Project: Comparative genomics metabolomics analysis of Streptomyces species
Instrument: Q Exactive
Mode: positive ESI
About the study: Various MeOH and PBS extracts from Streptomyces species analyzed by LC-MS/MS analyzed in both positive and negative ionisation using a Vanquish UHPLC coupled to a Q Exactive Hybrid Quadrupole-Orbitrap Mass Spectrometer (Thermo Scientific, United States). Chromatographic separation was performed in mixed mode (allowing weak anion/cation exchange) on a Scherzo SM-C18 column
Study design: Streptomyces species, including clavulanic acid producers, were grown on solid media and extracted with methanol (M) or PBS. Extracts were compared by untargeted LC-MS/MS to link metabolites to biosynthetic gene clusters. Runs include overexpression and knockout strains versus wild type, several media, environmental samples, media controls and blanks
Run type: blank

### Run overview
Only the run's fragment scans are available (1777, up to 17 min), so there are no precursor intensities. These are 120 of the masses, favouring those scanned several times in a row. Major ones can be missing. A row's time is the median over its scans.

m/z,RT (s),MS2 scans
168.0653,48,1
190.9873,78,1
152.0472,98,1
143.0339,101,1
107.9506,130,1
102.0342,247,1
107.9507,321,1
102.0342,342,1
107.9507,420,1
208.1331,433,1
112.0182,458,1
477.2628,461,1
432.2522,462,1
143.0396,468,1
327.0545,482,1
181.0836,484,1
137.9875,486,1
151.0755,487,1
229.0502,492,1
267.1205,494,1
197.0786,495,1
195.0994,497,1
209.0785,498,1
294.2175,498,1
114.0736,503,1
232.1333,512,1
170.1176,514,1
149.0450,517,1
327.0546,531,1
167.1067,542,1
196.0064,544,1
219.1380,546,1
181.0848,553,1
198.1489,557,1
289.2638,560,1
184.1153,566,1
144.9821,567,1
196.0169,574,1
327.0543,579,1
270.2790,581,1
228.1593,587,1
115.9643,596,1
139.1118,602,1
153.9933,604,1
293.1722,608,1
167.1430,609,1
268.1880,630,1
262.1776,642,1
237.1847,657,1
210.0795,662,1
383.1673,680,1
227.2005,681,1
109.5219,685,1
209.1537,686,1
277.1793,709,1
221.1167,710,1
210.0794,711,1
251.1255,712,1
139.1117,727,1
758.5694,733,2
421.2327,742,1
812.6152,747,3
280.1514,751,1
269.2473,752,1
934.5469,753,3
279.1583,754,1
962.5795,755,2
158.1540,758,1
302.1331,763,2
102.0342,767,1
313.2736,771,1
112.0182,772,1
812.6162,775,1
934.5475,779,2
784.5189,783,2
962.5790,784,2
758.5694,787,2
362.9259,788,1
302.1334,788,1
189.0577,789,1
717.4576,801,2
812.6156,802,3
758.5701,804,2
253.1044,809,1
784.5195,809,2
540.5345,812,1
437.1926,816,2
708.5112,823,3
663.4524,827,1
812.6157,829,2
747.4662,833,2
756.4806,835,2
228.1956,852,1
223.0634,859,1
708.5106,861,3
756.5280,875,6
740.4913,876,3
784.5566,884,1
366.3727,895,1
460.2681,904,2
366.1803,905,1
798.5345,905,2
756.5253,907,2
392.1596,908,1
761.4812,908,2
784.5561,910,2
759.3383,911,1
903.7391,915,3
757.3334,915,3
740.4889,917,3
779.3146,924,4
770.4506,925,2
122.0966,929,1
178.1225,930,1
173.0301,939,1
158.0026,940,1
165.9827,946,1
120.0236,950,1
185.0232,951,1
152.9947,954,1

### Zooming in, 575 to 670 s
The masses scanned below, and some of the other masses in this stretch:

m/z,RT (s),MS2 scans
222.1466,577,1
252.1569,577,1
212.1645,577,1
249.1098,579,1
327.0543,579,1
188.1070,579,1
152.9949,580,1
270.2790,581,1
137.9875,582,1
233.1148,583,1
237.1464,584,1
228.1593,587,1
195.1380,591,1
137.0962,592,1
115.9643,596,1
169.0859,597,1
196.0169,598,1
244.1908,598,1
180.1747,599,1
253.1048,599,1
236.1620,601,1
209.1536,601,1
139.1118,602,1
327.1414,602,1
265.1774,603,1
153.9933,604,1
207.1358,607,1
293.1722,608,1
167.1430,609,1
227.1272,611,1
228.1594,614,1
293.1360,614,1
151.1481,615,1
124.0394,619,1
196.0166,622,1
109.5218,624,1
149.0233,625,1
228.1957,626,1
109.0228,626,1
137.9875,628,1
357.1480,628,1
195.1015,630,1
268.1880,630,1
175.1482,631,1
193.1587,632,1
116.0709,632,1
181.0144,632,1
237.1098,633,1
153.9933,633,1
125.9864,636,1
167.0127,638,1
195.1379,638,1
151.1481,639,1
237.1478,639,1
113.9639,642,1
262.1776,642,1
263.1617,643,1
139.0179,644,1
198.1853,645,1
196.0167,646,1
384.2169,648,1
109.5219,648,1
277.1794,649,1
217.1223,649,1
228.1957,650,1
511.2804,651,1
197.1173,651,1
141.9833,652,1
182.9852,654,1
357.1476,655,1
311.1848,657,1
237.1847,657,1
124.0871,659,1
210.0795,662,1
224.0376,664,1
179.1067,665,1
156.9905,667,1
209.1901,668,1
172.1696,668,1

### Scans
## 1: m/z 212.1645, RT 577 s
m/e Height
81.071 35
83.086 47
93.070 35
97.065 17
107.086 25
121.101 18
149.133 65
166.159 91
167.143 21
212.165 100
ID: Composition C12H22NO2+; not identified further. (p = 1.00)

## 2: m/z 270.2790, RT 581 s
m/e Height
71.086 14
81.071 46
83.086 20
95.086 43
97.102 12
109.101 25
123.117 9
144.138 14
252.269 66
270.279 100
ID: Likely formula C17H35NO ([M+H]+, ion C17H36NO+). (p = 0.95)

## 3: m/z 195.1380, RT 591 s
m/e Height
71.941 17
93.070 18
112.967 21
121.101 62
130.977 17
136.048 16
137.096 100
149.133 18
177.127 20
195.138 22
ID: Composition C12H19O2+; not identified further. (p = 1.00)

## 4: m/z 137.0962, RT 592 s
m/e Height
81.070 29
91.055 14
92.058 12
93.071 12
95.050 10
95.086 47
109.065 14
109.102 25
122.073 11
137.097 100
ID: Composition C9H13O+; not identified further. (p = 1.00).
Possible structures for C9H14O2 [M+H-H2O]+ (probability): Levodione, CC1CC(=O)CC(C)(C)C1=O: 5%; 6-hydroxy-4,4,6-trimethylcyclohex-2-en-1-one, CC1(C)C=CC(=O)C(C)(O)C1: 5%; other: 90%

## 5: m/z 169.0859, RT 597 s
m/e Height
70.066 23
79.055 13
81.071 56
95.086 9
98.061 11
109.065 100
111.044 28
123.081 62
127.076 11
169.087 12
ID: Ion C9H13O3+; neutral C9H12O3, RDBE 4; structure open.

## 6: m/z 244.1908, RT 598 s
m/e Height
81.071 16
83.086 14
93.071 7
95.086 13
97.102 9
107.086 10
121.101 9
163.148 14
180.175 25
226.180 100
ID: Fragments: 226.180 C13H24NO2+, 180.175 C12H22N+. Likely formula C13H25NO3 ([M+H]+, ion C13H26NO3+). (p = 0.98). Likely class: Fatty Acyls.
Possible structures for C13H25NO3 [M+H]+ (probability): 13-amino-13-oxotridecanoic acid, NC(=O)CCCCCCCCCCCC(=O)O (in silico): 21%; other: 79%

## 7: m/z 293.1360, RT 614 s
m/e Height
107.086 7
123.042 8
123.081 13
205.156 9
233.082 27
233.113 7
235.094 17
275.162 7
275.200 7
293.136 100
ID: Low-mass fragments fit 123.081 C8H11O+, 107.086 C8H11+.

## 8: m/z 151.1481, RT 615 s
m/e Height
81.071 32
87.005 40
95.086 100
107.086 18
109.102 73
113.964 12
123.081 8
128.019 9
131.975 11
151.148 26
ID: Fragments: 109.102 C8H13+, 95.086 C7H11+, 81.071 C6H9+. Composition C11H19+; not identified further. (p = 1.00)

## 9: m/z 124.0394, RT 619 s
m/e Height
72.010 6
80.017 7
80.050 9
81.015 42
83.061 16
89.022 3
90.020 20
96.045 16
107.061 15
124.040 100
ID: Assigned ions: 96.045 C5H6NO+, 80.050 C5H6N+. Likely formula C6H5NO2 ([M+H]+, ion C6H6NO2+).

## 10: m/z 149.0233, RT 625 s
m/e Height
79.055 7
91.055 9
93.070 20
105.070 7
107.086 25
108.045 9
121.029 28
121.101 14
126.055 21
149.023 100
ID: Ion formula probably C8H5O3+. May be an in-source fragment.

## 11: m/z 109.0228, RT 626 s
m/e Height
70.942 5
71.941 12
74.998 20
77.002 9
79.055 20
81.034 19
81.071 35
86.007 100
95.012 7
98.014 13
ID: No confident match or formula.

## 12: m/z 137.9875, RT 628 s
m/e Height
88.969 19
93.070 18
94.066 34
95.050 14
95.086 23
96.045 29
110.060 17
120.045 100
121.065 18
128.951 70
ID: Probably not a sample metabolite as such: iron adduct ion, FeC4H6N2+. (p = 0.96)

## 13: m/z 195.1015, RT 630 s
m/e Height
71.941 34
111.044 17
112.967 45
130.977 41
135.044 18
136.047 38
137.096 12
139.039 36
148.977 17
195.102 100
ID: Losses from the precursor: C4H8 to 139.039. Low-mass fragments fit 139.039 C7H7O3+, 137.096 C9H13O+, 111.044 C6H7O2+.

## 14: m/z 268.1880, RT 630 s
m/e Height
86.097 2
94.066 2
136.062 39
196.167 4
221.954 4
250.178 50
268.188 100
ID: Losses from the precursor: H2O to 250.178. Low-mass fragments fit 136.062 C5H6N5+. Commonly read as 136.062 (protonated adenine), though other structures fit.

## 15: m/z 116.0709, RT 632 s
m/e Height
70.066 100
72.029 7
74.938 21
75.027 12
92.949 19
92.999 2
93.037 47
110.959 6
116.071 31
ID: [M+H]+ of C5H9NO2, probably Proline, O=C(O)C1CCCN1. (p = 0.80).
Possible structures for C5H9NO2 [M+H]+ (probability): Proline, O=C(O)C1CCCN1: 80%; other: 20%

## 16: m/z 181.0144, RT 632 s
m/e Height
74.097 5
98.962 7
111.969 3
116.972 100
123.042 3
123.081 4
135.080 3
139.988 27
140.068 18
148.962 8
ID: Likely inorganic or metal-containing ion. (p = 0.80)

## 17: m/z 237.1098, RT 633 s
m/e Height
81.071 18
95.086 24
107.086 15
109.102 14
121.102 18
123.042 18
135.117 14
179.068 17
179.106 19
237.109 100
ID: Candidate ion formulas, none certain: C11H18NaO4+, score 0.13. Low-mass fragments fit 121.102 C9H13+, 109.102 C8H13+, 107.086 C8H11+, 95.086 C7H11+, 81.071 C6H9+.

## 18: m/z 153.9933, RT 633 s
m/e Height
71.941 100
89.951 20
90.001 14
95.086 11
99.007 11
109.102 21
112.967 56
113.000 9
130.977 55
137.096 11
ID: Likely inorganic or metal-containing ion. (p = 0.80)

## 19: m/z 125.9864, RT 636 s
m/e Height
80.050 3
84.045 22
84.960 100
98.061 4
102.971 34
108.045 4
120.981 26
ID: Probably not a sample metabolite as such: calcium adduct ion, CaC3H4NO2+. (p = 0.65)

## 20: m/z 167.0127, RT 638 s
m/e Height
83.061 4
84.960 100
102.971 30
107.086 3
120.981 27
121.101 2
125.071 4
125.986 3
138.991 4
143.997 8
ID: Likely inorganic or metal-containing ion. (p = 0.80)

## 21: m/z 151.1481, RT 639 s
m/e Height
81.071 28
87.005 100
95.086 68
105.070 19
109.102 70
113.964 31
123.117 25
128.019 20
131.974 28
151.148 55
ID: Fragments: 123.117 C9H15+, 109.102 C8H13+, 95.086 C7H11+, 81.071 C6H9+. Composition C11H19+; not identified further.

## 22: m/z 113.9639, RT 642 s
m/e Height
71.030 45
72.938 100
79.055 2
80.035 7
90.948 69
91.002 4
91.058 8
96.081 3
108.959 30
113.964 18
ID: Probably not a sample metabolite as such: iron adduct ion, FeC2H4NO+. (p = 0.97)

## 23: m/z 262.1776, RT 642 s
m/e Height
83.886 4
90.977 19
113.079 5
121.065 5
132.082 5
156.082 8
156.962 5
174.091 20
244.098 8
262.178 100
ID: No annotation.

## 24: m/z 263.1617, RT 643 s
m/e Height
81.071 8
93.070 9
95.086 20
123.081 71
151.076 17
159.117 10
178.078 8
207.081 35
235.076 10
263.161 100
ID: Ion formula probably C14H24NaO3+. This spectrum alone may not be enough to confirm it. (p = 0.61)

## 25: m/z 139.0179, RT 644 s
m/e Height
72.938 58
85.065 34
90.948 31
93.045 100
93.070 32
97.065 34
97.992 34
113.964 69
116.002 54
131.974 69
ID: Likely inorganic or metal-containing ion. A better scan would help confirm this. (p = 0.78)

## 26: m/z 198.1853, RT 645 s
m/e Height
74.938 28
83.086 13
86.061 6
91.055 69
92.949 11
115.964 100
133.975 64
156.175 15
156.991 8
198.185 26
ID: Ion formula probably C12H24NO+. Another ion of the same compound would help confirm this. Much of the strong signal is not assigned to this ion.

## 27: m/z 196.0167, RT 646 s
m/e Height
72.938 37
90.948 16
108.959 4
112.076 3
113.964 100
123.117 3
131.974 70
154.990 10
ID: Likely inorganic or metal-containing ion. (p = 0.80)

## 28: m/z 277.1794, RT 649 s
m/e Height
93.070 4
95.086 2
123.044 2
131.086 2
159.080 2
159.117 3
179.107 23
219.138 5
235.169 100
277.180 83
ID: Peaks explained: 235.169 C15H23O2+, 219.138 C14H19O2+, 179.107 C11H15O2+. Likely formula C17H24O3 ([M+H]+, ion C17H25O3+). (p = 0.73).
Possible structures for C17H24O3 [M+H]+ (probability): (3,6-ditert-butyl-2-formylphenyl) acetate, CC(=O)Oc1c(C(C)(C)C)ccc(C(C)(C)C)c1C=O: 9%; (2,6-ditert-butyl-4-formylphenyl) acetate, CC(=O)Oc1c(C(C)(C)C)cc(C=O)cc1C(C)(C)C: 4%; CC(=O)OC=C1C=C(C(C)(C)C)C(=O)C(C(C)(C)C)=C1: 3%; other: 84%

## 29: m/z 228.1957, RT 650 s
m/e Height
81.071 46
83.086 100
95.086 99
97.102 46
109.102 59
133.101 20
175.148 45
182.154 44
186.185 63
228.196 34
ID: Likely formula C13H25NO2 ([M+H]+, ion C13H26NO2+). (p = 0.82)

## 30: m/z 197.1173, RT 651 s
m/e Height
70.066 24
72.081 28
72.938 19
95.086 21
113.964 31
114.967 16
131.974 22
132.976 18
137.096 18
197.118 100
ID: Losses from the precursor: C2H4O2 to 137.096. Low-mass fragments fit 137.096 C9H13O+, 95.086 C7H11+.

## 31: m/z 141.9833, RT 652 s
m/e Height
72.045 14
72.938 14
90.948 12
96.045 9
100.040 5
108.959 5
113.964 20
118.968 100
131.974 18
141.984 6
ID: Probably not a sample metabolite as such: chromium adduct ion, CrC2H6N2O2+. (p = 0.60)

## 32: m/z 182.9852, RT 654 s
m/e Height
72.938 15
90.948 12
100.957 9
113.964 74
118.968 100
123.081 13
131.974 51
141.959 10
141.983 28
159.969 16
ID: Likely inorganic or metal-containing ion. (p = 0.80)

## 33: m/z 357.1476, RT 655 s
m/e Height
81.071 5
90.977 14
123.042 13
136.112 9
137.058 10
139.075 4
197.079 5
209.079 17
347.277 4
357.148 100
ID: Low-mass fragments fit 136.112 C9H14N+.

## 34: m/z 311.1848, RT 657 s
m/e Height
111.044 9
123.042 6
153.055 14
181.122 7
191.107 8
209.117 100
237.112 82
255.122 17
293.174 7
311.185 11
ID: Assigned product ions: 237.112 C13H17O4+, 209.117 C12H17O3+, 153.055 C8H9O3+. Likely formula C17H26O5 ([M+H]+, ion C17H27O5+). (p = 0.88)

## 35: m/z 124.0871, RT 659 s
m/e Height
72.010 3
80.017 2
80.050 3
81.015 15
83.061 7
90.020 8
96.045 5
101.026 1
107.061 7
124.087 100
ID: Assigned product ions: 107.061 C6H7N2+, 83.061 C4H7N2+, 80.050 C5H6N+. Composition C6H10N3+; not identified further.

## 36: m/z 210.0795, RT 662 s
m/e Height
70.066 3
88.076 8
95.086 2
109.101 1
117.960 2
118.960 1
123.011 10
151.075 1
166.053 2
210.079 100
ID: Tentatively 3[N-Morpholino]propane sulfonic acid, O=S(=O)(O)CCCN1CCOCC1 or a related isomer (C7H15NO4S, [M+H]+). (p = 0.69).
Possible structures (probability): 3[N-Morpholino]propane sulfonic acid, O=S(=O)(O)CCCN1CCOCC1 as [M+H]+: 26%; 3-[bis(2-hydroxyethyl)amino]propane-1-sulfonic acid, O=S(=O)(O)CCCN(CCO)CCO as [M+H-H2O]+: 7%; other: 67%

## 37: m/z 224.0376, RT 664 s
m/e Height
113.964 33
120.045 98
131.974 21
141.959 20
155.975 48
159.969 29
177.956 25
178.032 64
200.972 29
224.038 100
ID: Peaks explained: 178.032 C9H8NOS+, 131.974 C3H2NO3S+, 120.045 C7H6NO+, 113.964 C3NO2S+. Likely Dihydroaeruginoic acid, O=C(O)C1CSC(c2ccccc2O)=N1 or a close isomer (C10H9NO3S, [M+H]+). (p = 0.87). Likely class: Carboxylic acids and derivatives.
Possible structures for C10H9NO3S [M+H]+ (probability): Dihydroaeruginoic acid, O=C(O)C1CSC(c2ccccc2O)=N1: 33%; O=C(O)C1CN=C(c2ccc(O)cc2)S1: 4%; O=C(O)C1CN=C(c2ccccc2O)S1: 3%; other: 60%

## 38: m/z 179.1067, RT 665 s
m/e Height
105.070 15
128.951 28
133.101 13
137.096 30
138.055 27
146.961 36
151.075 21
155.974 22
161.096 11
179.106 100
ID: Peaks explained: 151.075 C9H11O2+, 137.096 C9H13O+. Likely formula C11H14O2 ([M+H]+, ion C11H15O2+). (p = 0.73)

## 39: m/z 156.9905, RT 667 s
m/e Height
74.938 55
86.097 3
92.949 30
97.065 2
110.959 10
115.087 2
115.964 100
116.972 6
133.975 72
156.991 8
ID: Likely inorganic or metal-containing ion. (p = 0.80)

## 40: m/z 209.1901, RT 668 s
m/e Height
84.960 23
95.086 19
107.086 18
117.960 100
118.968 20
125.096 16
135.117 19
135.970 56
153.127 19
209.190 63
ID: Ion formula probably C14H25O+.

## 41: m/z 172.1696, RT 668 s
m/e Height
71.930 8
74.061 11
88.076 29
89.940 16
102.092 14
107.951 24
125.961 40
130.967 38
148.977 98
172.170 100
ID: Peaks explained: 102.092 C5H12NO+, 88.076 C4H10NO+. Likely formula C10H21NO ([M+H]+, ion C10H22NO+). Much of the strong signal is not assigned to this ion.

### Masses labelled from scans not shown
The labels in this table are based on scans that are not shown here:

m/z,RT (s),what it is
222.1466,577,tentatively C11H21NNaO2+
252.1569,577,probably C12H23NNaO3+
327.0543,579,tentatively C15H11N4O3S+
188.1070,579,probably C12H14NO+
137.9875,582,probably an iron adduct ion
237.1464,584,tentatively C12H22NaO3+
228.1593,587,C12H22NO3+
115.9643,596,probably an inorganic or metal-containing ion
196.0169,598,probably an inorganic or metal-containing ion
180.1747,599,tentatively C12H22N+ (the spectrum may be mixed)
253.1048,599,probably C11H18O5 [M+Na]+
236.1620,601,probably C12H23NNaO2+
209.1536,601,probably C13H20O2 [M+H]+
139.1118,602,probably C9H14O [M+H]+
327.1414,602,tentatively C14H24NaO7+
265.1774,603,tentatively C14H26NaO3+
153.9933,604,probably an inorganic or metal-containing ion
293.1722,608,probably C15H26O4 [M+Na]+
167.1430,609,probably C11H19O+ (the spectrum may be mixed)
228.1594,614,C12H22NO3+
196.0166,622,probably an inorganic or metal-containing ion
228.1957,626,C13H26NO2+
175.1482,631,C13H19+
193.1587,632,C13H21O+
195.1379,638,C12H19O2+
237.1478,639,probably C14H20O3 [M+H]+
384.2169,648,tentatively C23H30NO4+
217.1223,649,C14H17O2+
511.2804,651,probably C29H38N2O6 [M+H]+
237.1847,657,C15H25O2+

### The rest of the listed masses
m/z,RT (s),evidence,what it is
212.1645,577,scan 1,C12H22NO2+
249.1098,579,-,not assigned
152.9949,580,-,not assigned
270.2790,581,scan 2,probably C17H35NO [M+H]+
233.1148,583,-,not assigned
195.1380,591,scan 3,C12H19O2+
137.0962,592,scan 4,C9H13O+
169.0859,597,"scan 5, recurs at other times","C9H13O3+ (perhaps background, or a peak's tail)"
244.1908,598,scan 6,probably C13H25NO3 [M+H]+
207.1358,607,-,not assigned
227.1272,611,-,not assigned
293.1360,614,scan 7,not assigned
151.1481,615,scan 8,C11H19+
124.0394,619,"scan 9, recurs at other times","probably C6H5NO2 [M+H]+ (perhaps background, or a peak's tail)"
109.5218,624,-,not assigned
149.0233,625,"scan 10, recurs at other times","tentatively C8H5O3+ (perhaps background, or a peak's tail)"
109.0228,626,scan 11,not assigned
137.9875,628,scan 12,probably an iron adduct ion
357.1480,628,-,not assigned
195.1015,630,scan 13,not assigned
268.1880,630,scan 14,not assigned
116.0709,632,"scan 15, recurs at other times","likely Proline, C5H9NO2 [M+H]+ (perhaps background, or a peak's tail)"
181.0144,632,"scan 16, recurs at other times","probably an inorganic or metal-containing ion (perhaps background, or a peak's tail)"
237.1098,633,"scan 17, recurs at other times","not assigned (perhaps background, or a peak's tail)"
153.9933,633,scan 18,probably an inorganic or metal-containing ion
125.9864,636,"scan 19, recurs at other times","probably a calcium adduct ion (perhaps background, or a peak's tail)"
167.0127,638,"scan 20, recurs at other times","probably an inorganic or metal-containing ion (perhaps background, or a peak's tail)"
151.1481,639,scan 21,probably C11H19+
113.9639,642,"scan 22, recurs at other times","probably an iron adduct ion (perhaps background, or a peak's tail)"
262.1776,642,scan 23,not assigned
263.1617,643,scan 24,tentatively C14H24NaO3+
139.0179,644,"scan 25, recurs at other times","probably an inorganic or metal-containing ion (perhaps background, or a peak's tail)"
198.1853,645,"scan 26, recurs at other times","tentatively C12H24NO+ (the spectrum may be mixed) (perhaps background, or a peak's tail)"
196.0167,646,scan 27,probably an inorganic or metal-containing ion
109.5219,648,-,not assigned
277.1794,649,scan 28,probably C17H24O3 [M+H]+
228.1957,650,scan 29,probably C13H25NO2 [M+H]+
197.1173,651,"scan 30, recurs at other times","not assigned (perhaps background, or a peak's tail)"
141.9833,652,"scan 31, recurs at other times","probably a chromium adduct ion (perhaps background, or a peak's tail)"
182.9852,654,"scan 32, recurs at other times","probably an inorganic or metal-containing ion (perhaps background, or a peak's tail)"
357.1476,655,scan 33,not assigned
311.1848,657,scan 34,probably C17H26O5 [M+H]+
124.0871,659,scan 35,probably C6H10N3+
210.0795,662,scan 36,"tentatively 3[N-Morpholino]propane sulfonic acid or an isomer, C7H15NO4S [M+H]+, usually a lab contaminant"
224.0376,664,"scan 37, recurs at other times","likely Dihydroaeruginoic acid or an isomer, C10H9NO3S [M+H]+ (perhaps background, or a peak's tail)"
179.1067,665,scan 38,probably C11H14O2 [M+H]+
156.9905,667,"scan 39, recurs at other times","probably an inorganic or metal-containing ion (perhaps background, or a peak's tail)"
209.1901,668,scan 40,tentatively C14H25O+
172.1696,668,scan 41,probably C10H21NO [M+H]+ (the spectrum may be mixed)